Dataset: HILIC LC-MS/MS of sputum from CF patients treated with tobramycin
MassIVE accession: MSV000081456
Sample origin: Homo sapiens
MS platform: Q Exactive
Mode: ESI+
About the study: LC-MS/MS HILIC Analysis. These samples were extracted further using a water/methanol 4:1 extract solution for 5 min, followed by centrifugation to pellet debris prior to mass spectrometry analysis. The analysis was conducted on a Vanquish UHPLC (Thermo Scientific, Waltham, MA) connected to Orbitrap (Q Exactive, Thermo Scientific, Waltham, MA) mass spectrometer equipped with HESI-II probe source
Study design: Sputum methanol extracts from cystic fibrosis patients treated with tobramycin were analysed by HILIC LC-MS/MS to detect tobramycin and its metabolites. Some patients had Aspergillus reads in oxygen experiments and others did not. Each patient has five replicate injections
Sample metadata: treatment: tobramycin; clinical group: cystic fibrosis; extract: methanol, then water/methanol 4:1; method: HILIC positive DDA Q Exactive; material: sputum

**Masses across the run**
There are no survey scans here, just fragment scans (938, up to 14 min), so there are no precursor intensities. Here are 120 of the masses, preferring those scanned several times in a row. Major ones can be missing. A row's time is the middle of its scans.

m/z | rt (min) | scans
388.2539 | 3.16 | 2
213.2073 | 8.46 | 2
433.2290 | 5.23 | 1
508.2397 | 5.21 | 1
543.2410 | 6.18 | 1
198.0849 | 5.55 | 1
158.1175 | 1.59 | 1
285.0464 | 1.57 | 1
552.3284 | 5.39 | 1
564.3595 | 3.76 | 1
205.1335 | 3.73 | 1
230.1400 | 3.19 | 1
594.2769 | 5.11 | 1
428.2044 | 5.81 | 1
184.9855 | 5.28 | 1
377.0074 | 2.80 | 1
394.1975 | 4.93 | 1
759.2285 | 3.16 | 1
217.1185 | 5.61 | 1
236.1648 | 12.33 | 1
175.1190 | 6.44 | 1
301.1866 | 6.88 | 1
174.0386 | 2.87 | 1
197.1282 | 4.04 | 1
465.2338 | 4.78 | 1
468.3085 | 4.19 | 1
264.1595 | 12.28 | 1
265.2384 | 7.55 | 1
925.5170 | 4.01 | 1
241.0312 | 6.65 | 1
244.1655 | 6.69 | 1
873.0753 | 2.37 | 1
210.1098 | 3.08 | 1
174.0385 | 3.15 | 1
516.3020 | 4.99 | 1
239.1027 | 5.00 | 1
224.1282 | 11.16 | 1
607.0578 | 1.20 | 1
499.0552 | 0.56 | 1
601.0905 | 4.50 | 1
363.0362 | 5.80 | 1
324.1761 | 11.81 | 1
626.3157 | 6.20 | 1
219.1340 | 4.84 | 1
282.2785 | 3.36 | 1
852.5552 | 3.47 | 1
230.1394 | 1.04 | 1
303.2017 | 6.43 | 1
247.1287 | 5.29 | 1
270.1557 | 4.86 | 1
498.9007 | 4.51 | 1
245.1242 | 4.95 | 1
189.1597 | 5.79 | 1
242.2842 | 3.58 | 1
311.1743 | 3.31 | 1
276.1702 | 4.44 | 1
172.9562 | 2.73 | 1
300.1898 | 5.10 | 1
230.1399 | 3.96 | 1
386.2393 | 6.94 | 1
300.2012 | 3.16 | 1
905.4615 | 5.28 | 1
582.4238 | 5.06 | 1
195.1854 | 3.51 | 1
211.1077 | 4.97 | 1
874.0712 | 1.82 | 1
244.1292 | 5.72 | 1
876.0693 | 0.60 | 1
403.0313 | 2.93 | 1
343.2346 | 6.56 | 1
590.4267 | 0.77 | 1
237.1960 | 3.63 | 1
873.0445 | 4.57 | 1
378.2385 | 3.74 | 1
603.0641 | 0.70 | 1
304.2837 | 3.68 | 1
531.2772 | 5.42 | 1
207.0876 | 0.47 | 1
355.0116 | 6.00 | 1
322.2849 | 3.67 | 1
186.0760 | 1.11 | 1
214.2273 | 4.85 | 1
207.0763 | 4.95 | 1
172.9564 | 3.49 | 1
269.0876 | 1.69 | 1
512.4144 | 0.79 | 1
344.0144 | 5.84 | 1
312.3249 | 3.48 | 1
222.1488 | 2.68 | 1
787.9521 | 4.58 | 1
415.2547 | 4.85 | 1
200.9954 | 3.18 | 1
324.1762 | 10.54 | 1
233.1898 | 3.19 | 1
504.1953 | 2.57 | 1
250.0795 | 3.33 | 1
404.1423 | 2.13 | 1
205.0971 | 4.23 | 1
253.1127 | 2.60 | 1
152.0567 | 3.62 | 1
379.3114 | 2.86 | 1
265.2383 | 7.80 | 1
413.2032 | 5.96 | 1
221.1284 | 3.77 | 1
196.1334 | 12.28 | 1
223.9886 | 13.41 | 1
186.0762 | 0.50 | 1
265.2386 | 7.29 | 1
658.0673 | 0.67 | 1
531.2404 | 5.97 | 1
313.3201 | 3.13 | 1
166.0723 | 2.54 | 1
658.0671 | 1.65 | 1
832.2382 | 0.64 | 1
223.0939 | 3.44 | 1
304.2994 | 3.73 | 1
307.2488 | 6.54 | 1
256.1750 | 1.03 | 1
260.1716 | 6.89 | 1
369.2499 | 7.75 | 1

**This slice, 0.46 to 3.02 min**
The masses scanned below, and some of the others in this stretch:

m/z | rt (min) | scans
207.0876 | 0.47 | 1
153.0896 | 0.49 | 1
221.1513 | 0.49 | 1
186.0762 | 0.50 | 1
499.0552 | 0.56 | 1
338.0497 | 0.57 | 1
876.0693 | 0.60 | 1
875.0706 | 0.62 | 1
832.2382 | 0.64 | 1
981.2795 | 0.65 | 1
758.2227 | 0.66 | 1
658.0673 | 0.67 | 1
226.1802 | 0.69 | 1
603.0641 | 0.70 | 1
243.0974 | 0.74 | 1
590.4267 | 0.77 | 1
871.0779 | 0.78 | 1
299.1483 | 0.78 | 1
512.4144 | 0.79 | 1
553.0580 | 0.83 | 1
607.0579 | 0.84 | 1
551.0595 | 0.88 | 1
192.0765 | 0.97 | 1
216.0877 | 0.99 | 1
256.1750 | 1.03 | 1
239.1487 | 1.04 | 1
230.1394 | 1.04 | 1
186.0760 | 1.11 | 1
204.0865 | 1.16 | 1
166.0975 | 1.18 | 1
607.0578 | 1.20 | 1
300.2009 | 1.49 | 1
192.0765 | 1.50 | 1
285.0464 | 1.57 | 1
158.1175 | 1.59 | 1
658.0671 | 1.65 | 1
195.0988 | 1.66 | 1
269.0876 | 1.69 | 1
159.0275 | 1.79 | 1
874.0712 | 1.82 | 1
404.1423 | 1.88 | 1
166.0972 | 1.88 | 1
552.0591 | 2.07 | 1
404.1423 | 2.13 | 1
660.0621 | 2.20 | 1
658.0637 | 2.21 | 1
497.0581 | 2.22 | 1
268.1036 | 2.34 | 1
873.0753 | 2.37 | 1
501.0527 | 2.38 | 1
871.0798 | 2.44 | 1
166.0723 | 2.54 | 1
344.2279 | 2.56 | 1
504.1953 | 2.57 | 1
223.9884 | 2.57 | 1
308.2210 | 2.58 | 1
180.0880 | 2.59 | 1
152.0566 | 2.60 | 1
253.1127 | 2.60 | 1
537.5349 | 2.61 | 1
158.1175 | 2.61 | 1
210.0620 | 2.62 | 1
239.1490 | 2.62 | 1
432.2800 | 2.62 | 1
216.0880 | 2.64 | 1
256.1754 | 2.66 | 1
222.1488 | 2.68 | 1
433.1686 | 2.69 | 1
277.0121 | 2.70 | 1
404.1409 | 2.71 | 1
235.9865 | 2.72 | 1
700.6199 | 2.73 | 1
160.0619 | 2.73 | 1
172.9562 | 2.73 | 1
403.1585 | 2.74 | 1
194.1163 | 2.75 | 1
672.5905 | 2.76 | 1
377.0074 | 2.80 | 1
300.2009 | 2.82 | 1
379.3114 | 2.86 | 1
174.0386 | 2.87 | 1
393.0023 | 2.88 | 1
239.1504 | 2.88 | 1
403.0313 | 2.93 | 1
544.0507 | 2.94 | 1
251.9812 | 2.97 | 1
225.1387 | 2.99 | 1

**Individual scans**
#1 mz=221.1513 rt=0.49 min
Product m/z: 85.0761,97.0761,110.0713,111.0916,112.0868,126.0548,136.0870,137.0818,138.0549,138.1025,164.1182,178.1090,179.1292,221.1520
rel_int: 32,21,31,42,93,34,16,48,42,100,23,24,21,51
Best ion formula, uncertain: C10H17N6+. This spectrum alone may not be enough to confirm it.
Peaks:
85.0761 = C4H9N2+
97.0761 = C5H9N2+
110.0713 = C5H8N3+
111.0916 = C6H11N2+
112.0868 = C5H10N3+
136.0870 = C7H10N3+ (loss of C3H7N3)
137.0818 = C6H9N4+ (loss of C4H8N2)
138.1025 = C7H12N3+ (loss of C3H5N3)
164.1182 = C9H14N3+ (loss of CH3N3)
178.1090 = C8H12N5+ (loss of C2H5N)
179.1292 = C9H15N4+ (loss of CH2N2)
221.1520 = precursor

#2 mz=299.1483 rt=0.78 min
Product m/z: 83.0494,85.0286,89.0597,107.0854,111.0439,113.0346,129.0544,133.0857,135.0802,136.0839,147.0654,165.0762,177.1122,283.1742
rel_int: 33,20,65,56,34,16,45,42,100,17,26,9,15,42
Best ion formula, uncertain: C15H23O6+.
Peaks:
83.0494 = C5H7O+
85.0286 = C4H5O2+
89.0597 = C4H9O2+
107.0854 = C8H11+
111.0439 = C6H7O2+
129.0544 = C6H9O3+
133.0857 = C6H13O3+
135.0802 = C9H11O+
147.0654 = C6H11O4+
165.0762 = C6H13O5+
177.1122 = C8H17O4+

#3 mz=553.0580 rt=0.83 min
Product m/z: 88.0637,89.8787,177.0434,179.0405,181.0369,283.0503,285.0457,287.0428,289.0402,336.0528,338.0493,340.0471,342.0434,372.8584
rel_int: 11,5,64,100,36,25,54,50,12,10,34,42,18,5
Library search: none. Formula candidates: C13H23N4O16P2+ 0.08.

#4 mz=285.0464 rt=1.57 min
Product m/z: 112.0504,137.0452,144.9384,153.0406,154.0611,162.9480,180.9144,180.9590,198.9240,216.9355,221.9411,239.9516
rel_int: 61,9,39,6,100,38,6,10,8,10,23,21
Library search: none. No confident formula. Fragments with one fitting formula: 154.0611 C6H8N3O2+, 112.0504 C4H6N3O+.

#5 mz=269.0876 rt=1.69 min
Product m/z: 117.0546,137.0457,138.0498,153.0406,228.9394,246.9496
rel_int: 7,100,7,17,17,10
[M+H]+ of C10H12N4O5, probably Inosine, O=c1nc[nH]c2c1ncn2C1OC(CO)C(O)C1O.
Peaks:
117.0546 = C5H9O3+
137.0457 = C5H5N4O+ (*n1cnc2c(=O)nc[nH]c21)
153.0406 = C5H5N4O2+
Possible structures for C10H12N4O5 [M+H]+ (probability):
0.85 Inosine, O=c1nc[nH]c2c1ncn2C1OC(CO)C(O)C1O
0.15 something else

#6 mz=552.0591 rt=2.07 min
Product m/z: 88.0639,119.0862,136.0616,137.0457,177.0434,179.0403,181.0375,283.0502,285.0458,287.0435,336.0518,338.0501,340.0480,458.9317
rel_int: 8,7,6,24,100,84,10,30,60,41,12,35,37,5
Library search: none. No confident formula. Fragments with one fitting formula: 137.0457 C5H5N4O+, 136.0616 C5H6N5+.

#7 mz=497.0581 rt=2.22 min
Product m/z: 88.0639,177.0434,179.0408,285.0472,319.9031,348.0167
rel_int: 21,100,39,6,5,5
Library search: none. Formula candidates: C22H17N4O6S2+ 0.09.

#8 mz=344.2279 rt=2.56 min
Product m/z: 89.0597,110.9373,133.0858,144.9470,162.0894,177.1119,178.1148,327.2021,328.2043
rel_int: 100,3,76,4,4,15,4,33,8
Tentatively heptaethylene glycol, OCCOCCOCCOCCOCCOCCOCCO (C14H30O8, [M+NH4]+).
Peaks:
89.0597 = C4H9O2+
133.0858 = C6H13O3+
177.1119 = C8H17O4+
327.2021 = C14H31O8+ (loss of NH3)
Possible structures for C14H30O8 [M+NH4]+ (probability):
0.66 heptaethylene glycol, OCCOCCOCCOCCOCCOCCOCCO
0.34 something else

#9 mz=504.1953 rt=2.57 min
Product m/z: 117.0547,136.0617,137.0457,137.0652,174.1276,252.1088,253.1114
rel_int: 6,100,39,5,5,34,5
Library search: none. No confident formula. Fragments with one fitting formula: 137.0457 C5H5N4O+, 136.0617 C5H6N5+, 117.0547 C5H9O3+. Commonly read as 136.0617 (protonated adenine), though other structures fit.

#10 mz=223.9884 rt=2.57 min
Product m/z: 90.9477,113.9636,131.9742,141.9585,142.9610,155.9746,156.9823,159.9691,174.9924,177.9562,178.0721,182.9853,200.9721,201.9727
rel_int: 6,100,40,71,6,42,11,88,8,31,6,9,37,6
Likely inorganic or metal-containing ion.

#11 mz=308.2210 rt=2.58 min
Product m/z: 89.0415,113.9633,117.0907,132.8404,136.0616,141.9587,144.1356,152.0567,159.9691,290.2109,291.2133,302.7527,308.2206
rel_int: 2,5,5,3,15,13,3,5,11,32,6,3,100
Best ion formula, uncertain: C18H30NO3+. A better scan would help confirm this.

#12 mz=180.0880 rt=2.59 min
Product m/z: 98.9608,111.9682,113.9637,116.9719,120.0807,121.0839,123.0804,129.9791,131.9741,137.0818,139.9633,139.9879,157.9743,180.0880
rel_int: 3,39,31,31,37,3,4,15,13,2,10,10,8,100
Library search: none. No confident formula. Fragments with one fitting formula: 137.0818 C6H9N4+, 123.0804 C8H11O+, 120.0807 C8H10N+. Commonly read as 120.0807 (phenylalanine immonium), though other structures fit.

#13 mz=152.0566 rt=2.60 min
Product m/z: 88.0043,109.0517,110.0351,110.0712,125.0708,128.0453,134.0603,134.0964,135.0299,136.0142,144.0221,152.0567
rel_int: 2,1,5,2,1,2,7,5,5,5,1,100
Ion formula C5H6N5O+; adduct and structure open.

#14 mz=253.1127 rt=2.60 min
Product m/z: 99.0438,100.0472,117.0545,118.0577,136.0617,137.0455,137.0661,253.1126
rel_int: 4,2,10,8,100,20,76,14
Tentatively Deoxyadenosine, Nc1ncnc2c1ncn2C1CC(O)C(CO)O1 (C10H13N5O3, [M+H]+). What was isolated is the M+1 isotope of that ion.

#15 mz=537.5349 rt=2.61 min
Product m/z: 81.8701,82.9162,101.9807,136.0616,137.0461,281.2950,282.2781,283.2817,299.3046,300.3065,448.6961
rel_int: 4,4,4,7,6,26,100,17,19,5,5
Tentatively N-[2-(hexadecanoylamino)ethyl]hexadecanamide, CCCCCCCCCCCCCCCC(=O)NCCNC(=O)CCCCCCCCCCCCCCC or a related isomer (C34H68N2O2, [M+H]+). Class: Fatty Acyls. A better scan would help confirm this.
Peaks:
281.2950 = C18H37N2+
282.2781 = C18H36NO+
299.3046 = C18H39N2O+

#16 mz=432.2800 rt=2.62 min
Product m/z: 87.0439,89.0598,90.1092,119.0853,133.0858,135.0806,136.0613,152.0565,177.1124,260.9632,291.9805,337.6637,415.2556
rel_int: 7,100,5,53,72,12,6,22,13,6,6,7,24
Tentatively Nonaethylene glycol, OCCOCCOCCOCCOCCOCCOCCOCCOCCO (C18H38O10, [M+NH4]+).
Peaks:
87.0439 = C4H7O2+
89.0598 = C4H9O2+
119.0853 = C9H11+
133.0858 = C6H13O3+
135.0806 = C9H11O+
177.1124 = C8H17O4+
Possible structures for C18H38O10 [M+NH4]+ (probability):
0.66 Nonaethylene glycol, OCCOCCOCCOCCOCCOCCOCCOCCOCCO
0.34 something else

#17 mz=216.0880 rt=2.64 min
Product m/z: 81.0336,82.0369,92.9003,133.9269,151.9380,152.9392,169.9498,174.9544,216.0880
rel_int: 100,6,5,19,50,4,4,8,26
Likely kinetin, c1coc(CNc2[nH]cnc3ncnc2-3)c1 or a close isomer (C10H9N5O, [M+H]+).
Peaks:
81.0336 = C5H5O+
216.0880 = precursor
Possible structures for C10H9N5O [M+H]+ (probability):
0.38 kinetin, c1coc(CNc2[nH]cnc3ncnc2-3)c1
0.04 N-(furan-2-ylmethyl)-1H-pyrazolo[5,4-d]pyrimidin-4-amine, c1coc(CN=c2ncnc3[nH][nH]cc2-3)c1
0.04 3-(furan-2-ylmethyl)-7H-purin-6-imine, N=c1ncn(Cc2ccco2)c2nc[nH]c12
0.54 something else

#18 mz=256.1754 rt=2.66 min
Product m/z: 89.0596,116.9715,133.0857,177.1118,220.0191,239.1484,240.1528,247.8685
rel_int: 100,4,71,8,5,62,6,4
Likely pentaethylene glycol, OCCOCCOCCOCCOCCO or a close isomer (C10H22O6, [M+NH4]+).
Peaks:
89.0596 = C4H9O2+
133.0857 = C6H13O3+
177.1118 = C8H17O4+
239.1484 = C10H23O6+ (loss of NH3)
Possible structures for C10H22O6 [M+NH4]+ (probability):
0.45 pentaethylene glycol, OCCOCCOCCOCCOCCO
0.55 something else

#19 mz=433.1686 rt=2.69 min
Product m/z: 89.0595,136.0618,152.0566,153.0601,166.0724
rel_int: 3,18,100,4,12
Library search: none. No confident formula. Fragments with one fitting formula: 166.0724 C6H8N5O+, 136.0618 C5H6N5+. Commonly read as 136.0618 (protonated adenine), though other structures fit.

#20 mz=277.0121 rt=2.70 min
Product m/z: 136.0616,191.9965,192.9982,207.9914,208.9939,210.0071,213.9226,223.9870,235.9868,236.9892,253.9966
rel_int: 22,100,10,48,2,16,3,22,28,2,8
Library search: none. Formula candidates: C8H9N2O7S+ 0.10.

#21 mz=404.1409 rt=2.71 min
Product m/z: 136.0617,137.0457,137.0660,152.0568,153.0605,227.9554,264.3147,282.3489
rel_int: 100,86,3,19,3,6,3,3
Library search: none. Formula candidates: C14H22N5O9+ 0.56. The first would be C14H21N5O9 as [M+H]+. Under C14H22N5O9+: peaks explained: 152.0568 C5H6N5O+, 137.0457 C5H5N4O+, 136.0617 C5H6N5+.

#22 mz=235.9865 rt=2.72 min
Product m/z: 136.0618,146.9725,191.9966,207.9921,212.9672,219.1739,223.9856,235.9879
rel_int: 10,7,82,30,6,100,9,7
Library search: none. No confident formula. Losses from the precursor: CO to 207.9921, CO2 to 191.9966.

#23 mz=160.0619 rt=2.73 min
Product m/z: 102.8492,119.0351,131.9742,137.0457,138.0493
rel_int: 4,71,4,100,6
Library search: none. No confident formula. Fragments with one fitting formula: 119.0351 C5H3N4+.

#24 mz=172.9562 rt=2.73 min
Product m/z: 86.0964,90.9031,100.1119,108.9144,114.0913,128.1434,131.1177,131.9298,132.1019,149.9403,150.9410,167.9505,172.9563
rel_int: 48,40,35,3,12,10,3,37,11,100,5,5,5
Likely inorganic or metal-containing ion.

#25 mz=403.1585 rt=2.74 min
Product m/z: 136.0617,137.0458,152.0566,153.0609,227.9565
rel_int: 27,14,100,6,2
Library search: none. No confident formula. Fragments with one fitting formula: 137.0458 C5H5N4O+, 136.0617 C5H6N5+. Commonly read as 136.0617 (protonated adenine), though other structures fit.

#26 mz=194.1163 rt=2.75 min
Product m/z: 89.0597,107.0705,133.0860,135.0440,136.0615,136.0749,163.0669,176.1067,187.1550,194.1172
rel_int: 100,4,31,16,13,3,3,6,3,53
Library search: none. No confident formula. Losses from the precursor: C3H9N to 135.0440. Fragments with one fitting formula: 136.0615 C5H6N5+, 133.0860 C6H13O3+, 89.0597 C4H9O2+. Commonly read as 133.0860 (polyethylene glycol unit), 89.0597 (polyethylene glycol unit), though other structures fit.

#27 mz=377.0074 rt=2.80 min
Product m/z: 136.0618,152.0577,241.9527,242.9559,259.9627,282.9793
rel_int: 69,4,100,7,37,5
Likely inorganic or metal-containing ion.

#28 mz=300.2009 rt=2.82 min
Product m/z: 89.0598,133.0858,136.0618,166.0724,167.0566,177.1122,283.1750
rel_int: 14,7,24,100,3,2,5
Ion formula C12H30NO7+; adduct and structure open. Much of the strong signal is not assigned to this ion.

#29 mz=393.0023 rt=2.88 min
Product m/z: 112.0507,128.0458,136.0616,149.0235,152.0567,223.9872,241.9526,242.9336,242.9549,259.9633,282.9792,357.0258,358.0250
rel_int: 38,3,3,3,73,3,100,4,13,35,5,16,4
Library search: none. No confident formula. Losses from the precursor: HCl to 357.0258. Fragments with one fitting formula: 112.0507 C4H6N3O+.

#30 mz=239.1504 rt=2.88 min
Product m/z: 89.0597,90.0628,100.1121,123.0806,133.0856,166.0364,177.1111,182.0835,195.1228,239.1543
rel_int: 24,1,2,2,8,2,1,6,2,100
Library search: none. No confident formula. Fragments with one fitting formula: 133.0856 C6H13O3+, 100.1121 C6H14N+, 89.0597 C4H9O2+. Commonly read as 133.0856 (polyethylene glycol unit), 89.0597 (polyethylene glycol unit), though other structures fit.

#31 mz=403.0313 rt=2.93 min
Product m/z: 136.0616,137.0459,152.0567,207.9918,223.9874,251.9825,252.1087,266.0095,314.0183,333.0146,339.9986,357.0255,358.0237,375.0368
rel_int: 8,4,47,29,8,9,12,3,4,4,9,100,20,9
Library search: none. No confident formula. Losses from the precursor: CH2O2 to 357.0255. Fragments with one fitting formula: 136.0616 C5H6N5+.

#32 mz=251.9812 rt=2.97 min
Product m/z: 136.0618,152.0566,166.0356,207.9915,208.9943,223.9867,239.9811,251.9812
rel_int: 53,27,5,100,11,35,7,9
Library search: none. No confident formula. Losses from the precursor: CO to 223.9867, CO2 to 207.9915.

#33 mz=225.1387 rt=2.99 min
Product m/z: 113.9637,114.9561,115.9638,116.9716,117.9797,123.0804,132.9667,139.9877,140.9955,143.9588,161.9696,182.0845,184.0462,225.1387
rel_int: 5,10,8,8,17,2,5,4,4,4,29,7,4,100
Likely inorganic or metal-containing ion.

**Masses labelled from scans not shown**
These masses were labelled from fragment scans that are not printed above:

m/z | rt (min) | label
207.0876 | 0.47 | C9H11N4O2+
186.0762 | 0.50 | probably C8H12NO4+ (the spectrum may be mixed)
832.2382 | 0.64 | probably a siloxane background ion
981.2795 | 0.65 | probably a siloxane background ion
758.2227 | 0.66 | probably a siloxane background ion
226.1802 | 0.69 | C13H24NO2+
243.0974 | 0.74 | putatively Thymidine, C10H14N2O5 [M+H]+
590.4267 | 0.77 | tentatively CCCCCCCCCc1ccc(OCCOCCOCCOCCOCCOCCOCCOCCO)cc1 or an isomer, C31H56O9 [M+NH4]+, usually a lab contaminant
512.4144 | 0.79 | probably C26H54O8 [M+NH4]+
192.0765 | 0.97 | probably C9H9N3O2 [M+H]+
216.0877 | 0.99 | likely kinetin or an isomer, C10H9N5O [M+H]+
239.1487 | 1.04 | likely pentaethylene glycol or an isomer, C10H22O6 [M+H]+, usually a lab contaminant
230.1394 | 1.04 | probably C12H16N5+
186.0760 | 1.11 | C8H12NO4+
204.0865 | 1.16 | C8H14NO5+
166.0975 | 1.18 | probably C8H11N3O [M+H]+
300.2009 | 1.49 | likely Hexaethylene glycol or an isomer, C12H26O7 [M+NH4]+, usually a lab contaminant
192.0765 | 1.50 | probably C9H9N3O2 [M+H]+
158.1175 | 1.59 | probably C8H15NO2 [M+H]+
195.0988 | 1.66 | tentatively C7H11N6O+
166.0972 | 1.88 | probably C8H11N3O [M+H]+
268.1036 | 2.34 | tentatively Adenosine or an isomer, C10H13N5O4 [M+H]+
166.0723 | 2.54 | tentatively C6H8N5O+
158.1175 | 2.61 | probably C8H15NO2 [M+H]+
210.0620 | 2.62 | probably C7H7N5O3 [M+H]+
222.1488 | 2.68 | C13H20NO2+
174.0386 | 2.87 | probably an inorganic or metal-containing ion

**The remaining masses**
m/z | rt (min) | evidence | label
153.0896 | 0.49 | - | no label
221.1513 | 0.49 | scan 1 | tentatively C10H17N6+
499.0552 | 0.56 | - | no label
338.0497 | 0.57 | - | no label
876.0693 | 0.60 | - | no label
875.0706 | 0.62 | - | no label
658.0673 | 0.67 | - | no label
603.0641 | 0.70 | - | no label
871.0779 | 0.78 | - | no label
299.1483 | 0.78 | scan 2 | tentatively C15H23O6+
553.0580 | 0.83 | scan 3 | no label
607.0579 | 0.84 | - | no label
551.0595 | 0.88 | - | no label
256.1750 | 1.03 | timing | probably [M+NH4]+ of the molecule that gives 239.1487 (likely pentaethylene glycol or an isomer), usually a lab contaminant
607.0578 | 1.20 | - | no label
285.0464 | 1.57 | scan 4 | no label
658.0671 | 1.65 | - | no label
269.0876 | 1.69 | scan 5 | likely Inosine, C10H12N4O5 [M+H]+
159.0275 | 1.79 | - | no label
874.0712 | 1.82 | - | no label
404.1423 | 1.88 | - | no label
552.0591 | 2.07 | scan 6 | no label
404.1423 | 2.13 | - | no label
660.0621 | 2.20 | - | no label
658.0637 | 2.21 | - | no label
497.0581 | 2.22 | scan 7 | no label
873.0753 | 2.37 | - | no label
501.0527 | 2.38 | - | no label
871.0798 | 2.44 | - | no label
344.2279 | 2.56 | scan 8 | tentatively heptaethylene glycol, C14H30O8 [M+NH4]+, usually a lab contaminant
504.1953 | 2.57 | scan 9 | no label
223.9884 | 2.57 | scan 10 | probably an inorganic or metal-containing ion
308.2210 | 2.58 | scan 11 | tentatively C18H30NO3+
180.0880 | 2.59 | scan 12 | no label
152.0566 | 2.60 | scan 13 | probably C5H6N5O+
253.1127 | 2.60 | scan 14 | perhaps an isotope peak of C10H14N5O3+
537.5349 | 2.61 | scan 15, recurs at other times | tentatively N-[2-(hexadecanoylamino)ethyl]hexadecanamide or an isomer, C34H68N2O2 [M+H]+, usually a lab contaminant (perhaps background, or a peak's tail)
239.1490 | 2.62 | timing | probably [M+H]+ of the molecule that gives 256.1754 (likely pentaethylene glycol or an isomer), usually a lab contaminant
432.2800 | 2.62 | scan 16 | tentatively Nonaethylene glycol, C18H38O10 [M+NH4]+, usually a lab contaminant
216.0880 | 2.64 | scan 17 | likely kinetin or an isomer, C10H9N5O [M+H]+
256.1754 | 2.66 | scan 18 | likely pentaethylene glycol or an isomer, C10H22O6 [M+NH4]+, usually a lab contaminant
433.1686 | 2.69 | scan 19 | no label
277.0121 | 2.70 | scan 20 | no label
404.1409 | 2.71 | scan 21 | no label
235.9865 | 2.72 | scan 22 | no label
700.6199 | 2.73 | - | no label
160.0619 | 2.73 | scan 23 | no label
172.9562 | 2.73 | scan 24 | probably an inorganic or metal-containing ion
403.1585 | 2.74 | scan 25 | no label
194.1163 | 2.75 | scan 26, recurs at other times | no label (perhaps background, or a peak's tail)
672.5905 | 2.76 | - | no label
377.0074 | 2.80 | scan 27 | probably an inorganic or metal-containing ion
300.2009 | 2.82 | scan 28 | probably C12H30NO7+ (the spectrum may be mixed), in a PEG-type series, so probably a contaminant
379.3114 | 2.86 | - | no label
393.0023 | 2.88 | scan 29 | no label
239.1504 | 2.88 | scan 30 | no label
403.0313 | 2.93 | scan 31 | no label
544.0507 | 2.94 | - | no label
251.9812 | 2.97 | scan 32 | no label
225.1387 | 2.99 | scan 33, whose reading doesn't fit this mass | no label

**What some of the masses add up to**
- At 1.04 min, 2 masses probably come from one molecule, likely pentaethylene glycol or an isomer (C10H22O6), usually a lab contaminant: 239.1487 [M+H]+ and 256.1750 [M+NH4]+.
- At 2.66 min, 2 masses probably come from one molecule, likely pentaethylene glycol or an isomer (C10H22O6), usually a lab contaminant: 256.1754 [M+NH4]+ and 239.1490 [M+H]+.